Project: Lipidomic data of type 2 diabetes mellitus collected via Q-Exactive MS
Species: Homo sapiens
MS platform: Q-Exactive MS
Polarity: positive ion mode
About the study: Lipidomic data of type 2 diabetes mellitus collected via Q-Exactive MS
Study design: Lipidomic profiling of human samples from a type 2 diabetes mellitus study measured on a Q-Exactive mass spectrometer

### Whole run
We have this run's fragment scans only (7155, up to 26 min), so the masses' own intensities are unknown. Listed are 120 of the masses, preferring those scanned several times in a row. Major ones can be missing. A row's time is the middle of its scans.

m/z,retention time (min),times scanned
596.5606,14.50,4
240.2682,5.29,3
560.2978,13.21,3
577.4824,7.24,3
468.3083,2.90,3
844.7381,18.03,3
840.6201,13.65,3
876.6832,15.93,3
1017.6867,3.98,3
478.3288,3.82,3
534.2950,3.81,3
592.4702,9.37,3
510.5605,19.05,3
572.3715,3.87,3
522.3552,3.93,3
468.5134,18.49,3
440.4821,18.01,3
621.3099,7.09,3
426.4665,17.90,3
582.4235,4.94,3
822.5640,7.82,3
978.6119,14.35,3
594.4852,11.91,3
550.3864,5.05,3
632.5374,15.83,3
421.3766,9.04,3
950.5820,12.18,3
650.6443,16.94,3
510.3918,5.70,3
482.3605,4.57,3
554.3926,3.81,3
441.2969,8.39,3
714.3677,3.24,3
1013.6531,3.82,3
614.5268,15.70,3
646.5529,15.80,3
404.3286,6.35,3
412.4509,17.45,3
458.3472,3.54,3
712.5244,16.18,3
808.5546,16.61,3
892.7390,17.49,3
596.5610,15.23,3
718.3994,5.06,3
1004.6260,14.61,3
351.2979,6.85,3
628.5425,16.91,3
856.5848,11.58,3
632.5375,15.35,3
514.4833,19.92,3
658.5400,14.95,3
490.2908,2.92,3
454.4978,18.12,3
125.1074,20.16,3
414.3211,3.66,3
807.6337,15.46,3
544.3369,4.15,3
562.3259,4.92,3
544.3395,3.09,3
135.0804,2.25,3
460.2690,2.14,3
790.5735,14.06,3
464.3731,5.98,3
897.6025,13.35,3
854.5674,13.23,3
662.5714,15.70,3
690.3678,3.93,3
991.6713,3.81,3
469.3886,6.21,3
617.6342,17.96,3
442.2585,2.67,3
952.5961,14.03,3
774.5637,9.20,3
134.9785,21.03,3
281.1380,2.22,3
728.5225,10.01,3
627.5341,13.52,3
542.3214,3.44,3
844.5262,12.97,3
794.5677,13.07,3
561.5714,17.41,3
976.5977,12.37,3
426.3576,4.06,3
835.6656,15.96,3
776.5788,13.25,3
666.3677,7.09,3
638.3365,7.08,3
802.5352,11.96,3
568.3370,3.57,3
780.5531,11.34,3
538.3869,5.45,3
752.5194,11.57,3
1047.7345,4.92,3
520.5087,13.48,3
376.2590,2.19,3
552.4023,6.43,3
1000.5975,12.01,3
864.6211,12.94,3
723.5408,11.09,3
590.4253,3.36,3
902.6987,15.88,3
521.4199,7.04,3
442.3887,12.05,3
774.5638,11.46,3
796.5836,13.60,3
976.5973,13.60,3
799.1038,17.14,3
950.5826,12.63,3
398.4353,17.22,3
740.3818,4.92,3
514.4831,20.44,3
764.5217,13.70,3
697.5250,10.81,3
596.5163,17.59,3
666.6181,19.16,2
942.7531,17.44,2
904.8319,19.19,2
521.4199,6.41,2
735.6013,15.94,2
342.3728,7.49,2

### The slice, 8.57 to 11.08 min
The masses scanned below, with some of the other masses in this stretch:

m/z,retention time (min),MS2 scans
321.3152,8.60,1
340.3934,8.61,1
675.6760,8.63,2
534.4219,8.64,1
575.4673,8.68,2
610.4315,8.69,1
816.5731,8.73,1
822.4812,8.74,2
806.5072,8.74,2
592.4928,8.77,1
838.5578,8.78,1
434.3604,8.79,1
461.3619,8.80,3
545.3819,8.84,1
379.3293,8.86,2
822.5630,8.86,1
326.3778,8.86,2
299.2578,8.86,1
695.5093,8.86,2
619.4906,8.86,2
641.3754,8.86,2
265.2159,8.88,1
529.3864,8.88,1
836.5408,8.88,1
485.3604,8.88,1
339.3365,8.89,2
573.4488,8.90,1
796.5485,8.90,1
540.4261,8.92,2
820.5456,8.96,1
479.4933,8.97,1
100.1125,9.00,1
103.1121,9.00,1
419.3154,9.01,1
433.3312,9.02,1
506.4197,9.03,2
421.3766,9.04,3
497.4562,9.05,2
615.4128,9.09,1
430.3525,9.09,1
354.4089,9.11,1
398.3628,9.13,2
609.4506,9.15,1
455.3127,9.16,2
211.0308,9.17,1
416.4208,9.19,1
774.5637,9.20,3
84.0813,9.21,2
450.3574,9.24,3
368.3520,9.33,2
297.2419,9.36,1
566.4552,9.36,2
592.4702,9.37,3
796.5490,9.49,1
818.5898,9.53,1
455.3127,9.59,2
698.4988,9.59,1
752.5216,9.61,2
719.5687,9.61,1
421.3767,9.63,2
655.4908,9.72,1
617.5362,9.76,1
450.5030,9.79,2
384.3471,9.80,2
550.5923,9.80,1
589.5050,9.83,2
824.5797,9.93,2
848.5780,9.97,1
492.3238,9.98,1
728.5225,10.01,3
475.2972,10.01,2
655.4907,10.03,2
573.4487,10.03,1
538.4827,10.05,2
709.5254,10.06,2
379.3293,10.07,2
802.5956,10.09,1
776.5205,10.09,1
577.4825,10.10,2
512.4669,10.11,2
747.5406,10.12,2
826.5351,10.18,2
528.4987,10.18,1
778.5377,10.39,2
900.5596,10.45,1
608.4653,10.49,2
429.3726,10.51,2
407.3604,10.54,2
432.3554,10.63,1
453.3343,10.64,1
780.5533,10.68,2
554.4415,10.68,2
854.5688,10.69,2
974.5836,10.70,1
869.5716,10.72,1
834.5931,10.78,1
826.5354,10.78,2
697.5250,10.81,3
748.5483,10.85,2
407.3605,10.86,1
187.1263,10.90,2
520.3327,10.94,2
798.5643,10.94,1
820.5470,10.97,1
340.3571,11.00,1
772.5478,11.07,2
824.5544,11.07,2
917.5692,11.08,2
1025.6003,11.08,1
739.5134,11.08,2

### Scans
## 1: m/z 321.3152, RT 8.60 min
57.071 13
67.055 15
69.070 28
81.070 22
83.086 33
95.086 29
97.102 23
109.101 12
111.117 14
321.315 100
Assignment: Composition C22H41O+; not identified further. (p = 1.00). Likely class: Fatty Acyls. Possibly formed in the source.
Peak formulas, by exact mass: 57.071 C4H9+; 67.055 C5H7+; 69.070 C5H9+; 81.070 C6H9+; 83.086 C6H11+; 95.086 C7H11+; 97.102 C7H13+; 109.101 C8H13+; 111.117 C8H15+; 321.315 C22H41O+ (precursor)

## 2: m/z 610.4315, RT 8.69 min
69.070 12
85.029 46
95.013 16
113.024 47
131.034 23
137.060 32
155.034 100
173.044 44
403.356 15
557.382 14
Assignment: Likely formula C34H56O8 ([M+NH4]+, ion C34H60NO8+). (p = 0.97).
Peak formulas, by exact mass: 69.070 C5H9+; 85.029 C4H5O2+; 95.013 C5H3O2+; 113.024 C5H5O3+; 131.034 C5H7O4+; 137.060 C8H9O2+; 155.034 C7H7O4+; 173.044 C7H9O5+

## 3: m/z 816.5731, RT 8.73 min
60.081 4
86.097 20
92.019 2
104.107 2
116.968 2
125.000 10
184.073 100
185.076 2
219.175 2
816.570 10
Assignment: Best ion formula, uncertain: C44H83NO10P+. (p = 0.81). Likely class: Glycerophospholipids.
Peak formulas, by exact mass: 86.097 C5H12N+; 125.000 C2H6O4P+; 184.073 C5H15NO4P+; 816.570 C44H83NO10P+ (precursor)

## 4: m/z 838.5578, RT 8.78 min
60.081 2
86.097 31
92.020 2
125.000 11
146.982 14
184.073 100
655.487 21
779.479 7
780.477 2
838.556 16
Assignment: Composition C46H81NO10P+; not identified further. (p = 0.97). Likely class: Glycerophospholipids.
Peak formulas, by exact mass: 86.097 C5H12N+; 125.000 C2H6O4P+; 184.073 C5H15NO4P+; 655.487 C41H68O4P+ loss of C5H13NO6; 838.556 C46H81NO10P+ (precursor)

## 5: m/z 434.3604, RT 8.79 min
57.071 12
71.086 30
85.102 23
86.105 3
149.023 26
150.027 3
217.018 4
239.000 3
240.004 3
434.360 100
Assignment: Likely formula C25H49NO3 ([M+Na]+, ion C25H49NNaO3+). (p = 0.93). Likely class: Carboxylic acids and derivatives. Another ion of the same compound would help confirm this.
Peak formulas, by exact mass: 57.071 C4H9+; 71.086 C5H11+; 85.102 C6H13+; 434.360 C25H49NNaO3+ (precursor)

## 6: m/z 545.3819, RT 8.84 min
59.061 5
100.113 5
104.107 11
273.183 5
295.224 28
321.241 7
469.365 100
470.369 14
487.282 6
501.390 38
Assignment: Best ion formula, uncertain: C31H54NaO6+. Another ion of the same compound would help confirm this. (p = 0.82).
Peak formulas, by exact mass: 273.183 C16H26NaO2+; 321.241 C18H34NaO3+; 469.365 C29H50NaO3+ loss of C2H4O3

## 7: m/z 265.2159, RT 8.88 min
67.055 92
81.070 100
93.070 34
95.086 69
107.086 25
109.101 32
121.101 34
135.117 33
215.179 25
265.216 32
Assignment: Composition C17H29O2+; not identified further. (p = 1.00). Likely class: Fatty Acyls.
Peak formulas, by exact mass: 67.055 C5H7+ loss of C12H22O2; 81.070 C6H9+ loss of C11H20O2; 93.070 C7H9+ loss of C10H20O2; 95.086 C7H11+ loss of C10H18O2; 107.086 C8H11+ loss of C9H18O2; 109.101 C8H13+ loss of C9H16O2; 121.101 C9H13+ loss of C8H16O2; 135.117 C10H15+ loss of C7H14O2; 215.179 C16H23+; 265.216 C17H29O2+ (precursor)

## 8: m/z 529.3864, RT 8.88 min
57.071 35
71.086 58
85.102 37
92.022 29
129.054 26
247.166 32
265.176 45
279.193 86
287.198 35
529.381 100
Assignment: Small ions: 85.102 C6H13+, 71.086 C5H11+. No formula scored well. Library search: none.

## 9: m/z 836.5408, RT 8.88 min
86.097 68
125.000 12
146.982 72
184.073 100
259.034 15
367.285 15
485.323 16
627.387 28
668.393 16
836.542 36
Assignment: Best ion formula, uncertain: C44H80NNaO10P+. (p = 0.58). Likely class: Glycerophospholipids.
Peak formulas, by exact mass: 86.097 C5H12N+; 146.982 C2H5NaO4P+; 367.285 C22H39O4+; 836.542 C44H80NNaO10P+ (precursor)

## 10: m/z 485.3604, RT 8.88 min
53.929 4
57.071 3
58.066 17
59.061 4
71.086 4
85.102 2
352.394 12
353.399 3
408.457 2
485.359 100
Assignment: Small ions: 85.102 C6H13+, 71.086 C5H11+. No formula scored well. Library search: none.

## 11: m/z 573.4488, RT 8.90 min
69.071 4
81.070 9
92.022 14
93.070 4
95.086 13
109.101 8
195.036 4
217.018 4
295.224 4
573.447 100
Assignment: Best ion formula, uncertain: C34H62NaO5+. The call may need more than this one scan. (p = 0.66).
Peak formulas, by exact mass: 69.071 C5H9+; 81.070 C6H9+; 93.070 C7H9+; 95.086 C7H11+; 109.101 C8H13+; 295.224 C16H32NaO3+; 573.447 C34H62NaO5+ (precursor)

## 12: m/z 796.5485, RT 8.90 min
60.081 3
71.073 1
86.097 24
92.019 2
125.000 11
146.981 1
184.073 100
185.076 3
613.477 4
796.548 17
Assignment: Likely formula C44H78NO9P ([M+H]+, ion C44H79NO9P+). (p = 0.80). Likely class: Glycerophospholipids.
Peak formulas, by exact mass: 86.097 C5H12N+; 125.000 C2H6O4P+; 184.073 C5H15NO4P+; 613.477 C39H66O3P+ loss of C5H13NO6; 796.548 C44H79NO9P+ (precursor)

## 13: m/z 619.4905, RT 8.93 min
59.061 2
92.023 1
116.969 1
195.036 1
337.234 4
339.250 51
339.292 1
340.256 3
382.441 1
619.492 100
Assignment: Best ion formula, uncertain: C36H68NaO6+. This scan alone may not settle the call.

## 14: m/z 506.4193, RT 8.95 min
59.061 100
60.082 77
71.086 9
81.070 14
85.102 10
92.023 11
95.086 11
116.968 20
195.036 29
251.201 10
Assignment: Best ion formula, uncertain: C31H56NO4+. The call may need more than this one scan. Some main peaks are unassigned, so the spectrum may be mixed.

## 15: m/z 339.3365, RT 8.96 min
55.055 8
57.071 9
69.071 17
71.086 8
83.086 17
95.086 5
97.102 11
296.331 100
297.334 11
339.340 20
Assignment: Composition C21H43N2O+; not identified further.

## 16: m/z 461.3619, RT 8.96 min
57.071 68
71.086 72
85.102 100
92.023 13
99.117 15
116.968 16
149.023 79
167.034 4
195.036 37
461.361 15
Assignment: [M+H]+ of C29H48O4; a weak lead is CC(C)CCCCCCCCOC(=O)c1ccccc1C(=O)OCCCCCCCC(C)C or something close to it. (p = 0.51). Likely class: Benzene and substituted derivatives.
Structure candidates for C29H48O4 [M+H]+, most likely first: CC(C)CCCCCCCCOC(=O)c1ccccc1C(=O)OCCCCCCCC(C)C (0.16); 1-O-decyl 2-O-undecyl benzene-1,2-dicarboxylate, CCCCCCCCCCCOC(=O)c1ccccc1C(=O)OCCCCCCCCCC (0.08); CC(C)CCCCCCCCCCOC(=O)c1ccccc1C(=O)OCCCCCC(C)C (0.05); 1-O-decyl 2-O-(9-methyldecyl) benzene-1,2-dicarboxylate, CCCCCCCCCCOC(=O)c1ccccc1C(=O)OCCCCCCCCC(C)C (0.04); 2-O-(8-methylnonyl) 1-O-undecyl benzene-1,2-dicarboxylate, CCCCCCCCCCCOC(=O)c1ccccc1C(=O)OCCCCCCCC(C)C (0.03); something else (0.64)
Peak formulas, by exact mass: 57.071 C4H9+; 71.086 C5H11+; 85.102 C6H13+; 99.117 C7H15+; 149.023 C8H5O3+; 461.361 C29H49O4+ (precursor)

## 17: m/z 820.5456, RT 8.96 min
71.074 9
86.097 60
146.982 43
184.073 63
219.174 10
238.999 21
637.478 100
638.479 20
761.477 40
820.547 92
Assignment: Likely formula C44H80NO9P ([M+Na]+, ion C44H80NNaO9P+). (p = 0.74).
Peak formulas, by exact mass: 86.097 C5H12N+; 146.982 C2H5NaO4P+; 637.478 C41H66O3P+; 761.477 C41H71NaO9P+ loss of C3H9N; 820.547 C44H80NNaO9P+ (precursor)

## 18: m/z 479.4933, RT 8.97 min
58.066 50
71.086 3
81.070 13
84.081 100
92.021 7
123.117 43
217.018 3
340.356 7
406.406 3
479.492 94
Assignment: Likely formula C31H62N2O ([M+H]+, ion C31H63N2O+). (p = 0.91).
Structure candidates for C31H62N2O [M+H]+, most likely first: CCCCCCCCCCCCCCCCCCCCCC(=O)NC1CC(C)(C)NC(C)(C)C1 (in silico) (0.19); something else (0.81)
Peak formulas, by exact mass: 58.066 C3H8N+; 81.070 C6H9+; 84.081 C5H10N+; 123.117 C9H15+; 479.492 C31H63N2O+ (precursor)

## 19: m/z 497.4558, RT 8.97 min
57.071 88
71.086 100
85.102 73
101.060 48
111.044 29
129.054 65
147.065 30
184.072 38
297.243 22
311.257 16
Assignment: Small ions: 147.065 C6H11O4+, 129.054 C6H9O3+, 111.044 C6H7O2+, 101.060 C5H9O2+, 85.102 C6H13+, 71.086 C5H11+. No formula scored well. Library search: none.

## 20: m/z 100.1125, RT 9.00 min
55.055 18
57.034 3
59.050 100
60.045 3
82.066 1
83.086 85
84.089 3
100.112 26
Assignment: Composition C6H14N+; not identified further. (p = 0.97).
Peak formulas, by exact mass: 55.055 C4H7+ loss of C2H7N; 83.086 C6H11+ loss of NH3; 100.112 C6H14N+ (precursor)

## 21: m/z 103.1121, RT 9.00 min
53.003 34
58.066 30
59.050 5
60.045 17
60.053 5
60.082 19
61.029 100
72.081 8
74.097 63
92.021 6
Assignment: Small ions: 74.097 C4H12N+, 72.081 C4H10N+, 59.050 C3H7O+. No formula scored well. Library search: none.

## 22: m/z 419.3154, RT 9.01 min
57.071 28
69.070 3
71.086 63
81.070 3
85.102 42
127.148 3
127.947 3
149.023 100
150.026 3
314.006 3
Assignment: Likely formula C26H42O4 ([M+H]+, ion C26H43O4+). (p = 0.98). Likely class: Benzene and substituted derivatives.
Peak formulas, by exact mass: 57.071 C4H9+; 71.086 C5H11+; 85.102 C6H13+; 149.023 C8H5O3+

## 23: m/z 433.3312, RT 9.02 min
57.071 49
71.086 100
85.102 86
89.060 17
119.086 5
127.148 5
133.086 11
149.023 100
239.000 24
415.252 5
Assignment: Likely formula C27H44O4 ([M+H]+, ion C27H45O4+). (p = 0.90). Likely class: Benzene and substituted derivatives.
Structure candidates for C27H44O4 [M+H]+, most likely first: CC(C)CCCCCCCOC(=O)c1ccccc1C(=O)OCCCCCCC(C)C (0.14); 2-O-decyl 1-O-nonyl benzene-1,2-dicarboxylate, CCCCCCCCCCOC(=O)c1ccccc1C(=O)OCCCCCCCCC (0.09); something else (0.77)
Peak formulas, by exact mass: 57.071 C4H9+; 71.086 C5H11+; 85.102 C6H13+; 119.086 C9H11+; 127.148 C9H19+; 149.023 C8H5O3+

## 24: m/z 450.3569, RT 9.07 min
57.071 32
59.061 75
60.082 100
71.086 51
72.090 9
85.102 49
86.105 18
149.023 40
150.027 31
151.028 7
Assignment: Best ion formula, uncertain: C27H48NO4+. Another ion of the same compound would help confirm this. (p = 0.80).
Peak formulas, by exact mass: 57.071 C4H9+; 71.086 C5H11+; 85.102 C6H13+; 149.023 C8H5O3+

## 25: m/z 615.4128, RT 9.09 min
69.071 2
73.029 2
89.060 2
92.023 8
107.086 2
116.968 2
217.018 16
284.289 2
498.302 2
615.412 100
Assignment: Composition C37H56N2NaO4+; not identified further. Another ion of the same compound would help confirm this.

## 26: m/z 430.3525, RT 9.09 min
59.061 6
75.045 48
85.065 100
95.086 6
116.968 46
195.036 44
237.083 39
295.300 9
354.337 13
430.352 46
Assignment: Small ions: 95.086 C7H11+, 85.065 C5H9O+, 75.045 C3H7O2+. No formula scored well. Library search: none.

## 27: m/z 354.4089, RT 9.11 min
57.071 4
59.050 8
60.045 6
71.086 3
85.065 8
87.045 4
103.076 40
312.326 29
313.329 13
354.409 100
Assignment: Small ions: 103.076 C5H11O2+, 87.045 C4H7O2+, 85.065 C5H9O+, 71.086 C5H11+. No formula scored well. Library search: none.

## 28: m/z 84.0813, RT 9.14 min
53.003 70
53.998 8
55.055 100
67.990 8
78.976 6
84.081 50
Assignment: Best ion formula, uncertain: C5H10N+. (p = 0.85).
Peak formulas, by exact mass: 55.055 C4H7+ loss of CH3N; 84.081 C5H10N+ (precursor)

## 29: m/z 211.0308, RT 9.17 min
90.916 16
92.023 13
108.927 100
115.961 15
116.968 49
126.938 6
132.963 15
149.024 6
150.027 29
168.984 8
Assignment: Likely inorganic or metal-containing ion. (p = 0.80)

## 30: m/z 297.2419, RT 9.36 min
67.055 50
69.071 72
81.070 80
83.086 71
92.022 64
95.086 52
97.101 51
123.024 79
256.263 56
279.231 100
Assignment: Composition C18H33O3+; not identified further. (p = 1.00).
Peak formulas, by exact mass: 67.055 C5H7+; 69.071 C5H9+; 81.070 C6H9+; 83.086 C6H11+; 95.086 C7H11+; 97.101 C7H13+

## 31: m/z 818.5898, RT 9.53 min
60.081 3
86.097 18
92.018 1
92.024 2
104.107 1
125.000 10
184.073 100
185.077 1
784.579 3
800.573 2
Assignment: Tentatively the lipid PC 36:2;O2 (C44H84NO10P, [M+H]+). (p = 0.67).
Peak formulas, by exact mass: 86.097 C5H12N+; 125.000 C2H6O4P+; 184.073 C5H15NO4P+

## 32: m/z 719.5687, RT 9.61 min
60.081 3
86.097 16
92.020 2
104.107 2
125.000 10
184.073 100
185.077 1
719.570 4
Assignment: Likely formula C39H79N2O7P ([M+H]+, ion C39H80N2O7P+). (p = 0.87).
Peak formulas, by exact mass: 86.097 C5H12N+; 125.000 C2H6O4P+; 184.073 C5H15NO4P+; 719.570 C39H80N2O7P+ (precursor)

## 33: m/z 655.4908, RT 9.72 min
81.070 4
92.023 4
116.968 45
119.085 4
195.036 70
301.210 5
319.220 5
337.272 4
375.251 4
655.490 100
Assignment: Best ion formula, uncertain: C39H68NaO6+. Some main peaks are unassigned, so the spectrum may be mixed.

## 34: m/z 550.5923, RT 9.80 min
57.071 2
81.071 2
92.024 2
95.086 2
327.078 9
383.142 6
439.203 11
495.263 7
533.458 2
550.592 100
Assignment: Best ion formula, uncertain: C37H76NO+. The call may need more than this one scan.

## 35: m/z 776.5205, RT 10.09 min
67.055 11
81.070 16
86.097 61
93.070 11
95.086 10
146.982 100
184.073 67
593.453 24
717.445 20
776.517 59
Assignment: Small ions: 95.086 C7H11+, 93.070 C7H9+, 86.097 C5H12N+, 81.070 C6H9+. No formula scored well. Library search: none.

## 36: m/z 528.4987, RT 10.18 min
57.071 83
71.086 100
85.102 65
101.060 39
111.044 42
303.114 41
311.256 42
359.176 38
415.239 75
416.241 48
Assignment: Likely formula C32H62O4 ([M+NH4]+, ion C32H66NO4+). (p = 0.92). Likely class: Fatty Acyls. This scan alone may not settle the call.
Structure candidates for C32H62O4 [M+NH4]+, most likely first: bis(11-methyldodecyl) hexanedioate, CC(C)CCCCCCCCCCOC(=O)CCCCC(=O)OCCCCCCCCCCC(C)C (0.21); ditridecyl hexanedioate, CCCCCCCCCCCCCOC(=O)CCCCC(=O)OCCCCCCCCCCCCC (0.05); bis(3-butylnonyl) hexanedioate, CCCCCCC(CCCC)CCOC(=O)CCCCC(=O)OCCC(CCCC)CCCCCC (0.05); something else (0.69)
Peak formulas, by exact mass: 57.071 C4H9+; 71.086 C5H11+; 85.102 C6H13+; 101.060 C5H9O2+; 111.044 C6H7O2+

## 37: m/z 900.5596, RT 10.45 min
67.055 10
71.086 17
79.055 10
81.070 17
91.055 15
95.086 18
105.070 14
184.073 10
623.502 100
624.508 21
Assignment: Best ion formula, uncertain: C47H83NO13P+. (p = 0.82). Likely class: Glycerophospholipids.
Peak formulas, by exact mass: 67.055 C5H7+; 71.086 C5H11+; 79.055 C6H7+; 81.070 C6H9+; 91.055 C7H7+; 95.086 C7H11+; 105.070 C8H9+; 184.073 C5H15NO4P+; 623.502 C34H72O7P+

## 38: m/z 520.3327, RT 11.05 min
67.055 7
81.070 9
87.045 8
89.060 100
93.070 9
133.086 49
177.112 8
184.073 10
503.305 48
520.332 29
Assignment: [M+NH4]+ of C22H46O12; probably undecaethylene glycol, OCCOCCOCCOCCOCCOCCOCCOCCOCCOCCOCCO or a near isomer. (p = 0.70). Likely class: Organooxygen compounds.
Structure candidates for C22H46O12 [M+NH4]+, most likely first: undecaethylene glycol, OCCOCCOCCOCCOCCOCCOCCOCCOCCOCCOCCO (0.29); something else (0.71)
Peak formulas, by exact mass: 67.055 C5H7+; 81.070 C6H9+; 87.045 C4H7O2+; 89.060 C4H9O2+; 93.070 C7H9+; 133.086 C6H13O3+; 177.112 C8H17O4+; 520.332 C22H50NO12+ (precursor)

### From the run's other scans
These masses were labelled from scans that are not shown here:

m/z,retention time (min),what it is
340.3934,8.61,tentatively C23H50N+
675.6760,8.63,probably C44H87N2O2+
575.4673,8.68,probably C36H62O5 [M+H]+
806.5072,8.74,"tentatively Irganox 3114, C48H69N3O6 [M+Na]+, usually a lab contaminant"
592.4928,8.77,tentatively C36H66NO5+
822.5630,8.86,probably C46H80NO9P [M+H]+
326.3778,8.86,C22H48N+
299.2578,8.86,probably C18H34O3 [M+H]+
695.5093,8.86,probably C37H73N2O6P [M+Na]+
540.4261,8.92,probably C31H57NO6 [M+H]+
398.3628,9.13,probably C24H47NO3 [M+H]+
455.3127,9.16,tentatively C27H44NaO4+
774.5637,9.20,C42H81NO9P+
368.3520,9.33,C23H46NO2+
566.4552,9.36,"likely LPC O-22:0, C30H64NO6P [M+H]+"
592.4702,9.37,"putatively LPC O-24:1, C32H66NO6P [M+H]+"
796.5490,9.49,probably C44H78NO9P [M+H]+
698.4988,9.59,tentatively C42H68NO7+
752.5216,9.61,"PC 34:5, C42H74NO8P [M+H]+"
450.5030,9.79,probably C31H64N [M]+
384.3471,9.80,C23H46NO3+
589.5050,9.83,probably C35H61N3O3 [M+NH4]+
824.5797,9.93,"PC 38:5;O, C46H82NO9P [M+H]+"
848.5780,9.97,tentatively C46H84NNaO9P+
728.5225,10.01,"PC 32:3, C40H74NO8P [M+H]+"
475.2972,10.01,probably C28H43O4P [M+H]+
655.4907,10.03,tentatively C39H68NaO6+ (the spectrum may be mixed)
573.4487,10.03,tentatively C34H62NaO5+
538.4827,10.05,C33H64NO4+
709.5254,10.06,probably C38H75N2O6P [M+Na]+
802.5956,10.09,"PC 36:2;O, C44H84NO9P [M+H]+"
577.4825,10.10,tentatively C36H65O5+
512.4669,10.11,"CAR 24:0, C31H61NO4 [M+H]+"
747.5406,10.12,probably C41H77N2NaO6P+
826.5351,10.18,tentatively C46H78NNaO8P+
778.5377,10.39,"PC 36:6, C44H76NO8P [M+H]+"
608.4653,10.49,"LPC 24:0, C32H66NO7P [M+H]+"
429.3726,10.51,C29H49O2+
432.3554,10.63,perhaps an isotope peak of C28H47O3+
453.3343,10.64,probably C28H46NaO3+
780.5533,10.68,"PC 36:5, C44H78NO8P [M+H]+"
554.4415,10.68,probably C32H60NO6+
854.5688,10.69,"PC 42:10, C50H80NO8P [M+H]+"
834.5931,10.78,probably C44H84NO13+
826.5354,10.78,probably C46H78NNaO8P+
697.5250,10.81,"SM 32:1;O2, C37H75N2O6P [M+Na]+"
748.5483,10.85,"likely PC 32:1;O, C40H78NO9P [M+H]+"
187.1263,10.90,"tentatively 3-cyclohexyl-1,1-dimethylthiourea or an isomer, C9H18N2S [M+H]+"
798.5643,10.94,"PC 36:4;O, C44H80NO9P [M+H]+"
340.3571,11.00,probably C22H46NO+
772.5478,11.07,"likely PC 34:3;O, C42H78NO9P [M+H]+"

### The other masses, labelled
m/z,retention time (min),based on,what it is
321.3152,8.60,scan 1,C22H41O+
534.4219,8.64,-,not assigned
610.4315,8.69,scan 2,probably C34H56O8 [M+NH4]+
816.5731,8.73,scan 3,tentatively C44H83NO10P+
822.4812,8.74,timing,"probably [M+K]+ of the molecule that gives 806.5072 (tentatively Irganox 3114), usually a lab contaminant"
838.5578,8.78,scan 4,C46H81NO10P+
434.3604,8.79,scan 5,probably C25H49NO3 [M+Na]+
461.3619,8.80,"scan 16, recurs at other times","tentatively CC(C)CCCCCCCCOC(=O)c1ccccc1C(=O)OCCCCCCCC(C)C or an isomer, C29H48O4 [M+H]+, usually a lab contaminant (perhaps background, or a peak's tail)"
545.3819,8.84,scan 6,tentatively C31H54NaO6+
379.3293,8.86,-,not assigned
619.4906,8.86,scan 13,tentatively C36H68NaO6+
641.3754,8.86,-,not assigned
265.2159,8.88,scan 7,C17H29O2+
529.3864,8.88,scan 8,not assigned
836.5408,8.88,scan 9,tentatively C44H80NNaO10P+
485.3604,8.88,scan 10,not assigned
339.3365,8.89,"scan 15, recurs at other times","probably C21H43N2O+ (perhaps background, or a peak's tail)"
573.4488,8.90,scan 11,tentatively C34H62NaO5+
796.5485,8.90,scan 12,probably C44H78NO9P [M+H]+
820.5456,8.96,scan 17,probably C44H80NO9P [M+Na]+
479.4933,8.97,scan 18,probably C31H62N2O [M+H]+
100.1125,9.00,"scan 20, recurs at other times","C6H14N+ (perhaps background, or a peak's tail)"
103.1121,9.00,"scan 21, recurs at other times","not assigned (perhaps background, or a peak's tail)"
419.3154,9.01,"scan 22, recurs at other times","probably C26H42O4 [M+H]+ (perhaps background, or a peak's tail)"
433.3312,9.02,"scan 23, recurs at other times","probably C27H44O4 [M+H]+ (perhaps background, or a peak's tail)"
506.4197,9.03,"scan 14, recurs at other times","tentatively C31H56NO4+ (the spectrum may be mixed) (perhaps background, or a peak's tail)"
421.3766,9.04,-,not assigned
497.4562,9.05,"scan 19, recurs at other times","not assigned (perhaps background, or a peak's tail)"
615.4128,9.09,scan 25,probably C37H56N2NaO4+
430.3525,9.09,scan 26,not assigned
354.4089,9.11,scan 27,not assigned
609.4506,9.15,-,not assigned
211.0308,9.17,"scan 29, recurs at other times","probably an inorganic or metal-containing ion (perhaps background, or a peak's tail)"
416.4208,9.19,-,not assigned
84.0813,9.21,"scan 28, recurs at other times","tentatively C5H10N+ (perhaps background, or a peak's tail)"
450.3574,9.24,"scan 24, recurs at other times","tentatively C27H48NO4+ (perhaps background, or a peak's tail)"
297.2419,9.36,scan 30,C18H33O3+
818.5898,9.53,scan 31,"tentatively PC 36:2;O2, C44H84NO10P [M+H]+"
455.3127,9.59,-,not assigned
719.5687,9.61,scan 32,probably C39H79N2O7P [M+H]+
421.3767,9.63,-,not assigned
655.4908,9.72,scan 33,tentatively C39H68NaO6+ (the spectrum may be mixed)
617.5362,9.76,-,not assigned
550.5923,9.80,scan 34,tentatively C37H76NO+
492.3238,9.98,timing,probably [M+NH4]+ of the molecule that gives 475.2972 (C28H43O4P)
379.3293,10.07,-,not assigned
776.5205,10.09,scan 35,not assigned
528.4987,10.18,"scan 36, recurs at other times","probably C32H62O4 [M+NH4]+ (perhaps background, or a peak's tail)"
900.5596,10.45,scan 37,tentatively C47H83NO13P+
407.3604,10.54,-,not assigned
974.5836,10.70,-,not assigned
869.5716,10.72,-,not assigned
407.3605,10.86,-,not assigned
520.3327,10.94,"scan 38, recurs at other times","likely undecaethylene glycol or an isomer, C22H46O12 [M+NH4]+, usually a lab contaminant (perhaps background, or a peak's tail)"
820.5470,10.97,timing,probably [M+Na]+ of the molecule that gives 798.5643 (PC 36:4;O)
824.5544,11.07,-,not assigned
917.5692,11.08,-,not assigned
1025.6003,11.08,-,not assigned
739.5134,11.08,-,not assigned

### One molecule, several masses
- At 8.74 min, 2 masses probably come from one molecule, tentatively Irganox 3114 (C48H69N3O6), usually a lab contaminant: 806.5072 [M+Na]+ and 822.4812 [M+K]+.
- At 10.01 min, 2 masses probably come from one molecule, C28H43O4P: 475.2972 [M+H]+ and 492.3238 [M+NH4]+.
- At 10.94 min, 2 masses probably come from one molecule, PC 36:4;O (C44H80NO9P): 798.5643 [M+H]+ and 820.5470 [M+Na]+.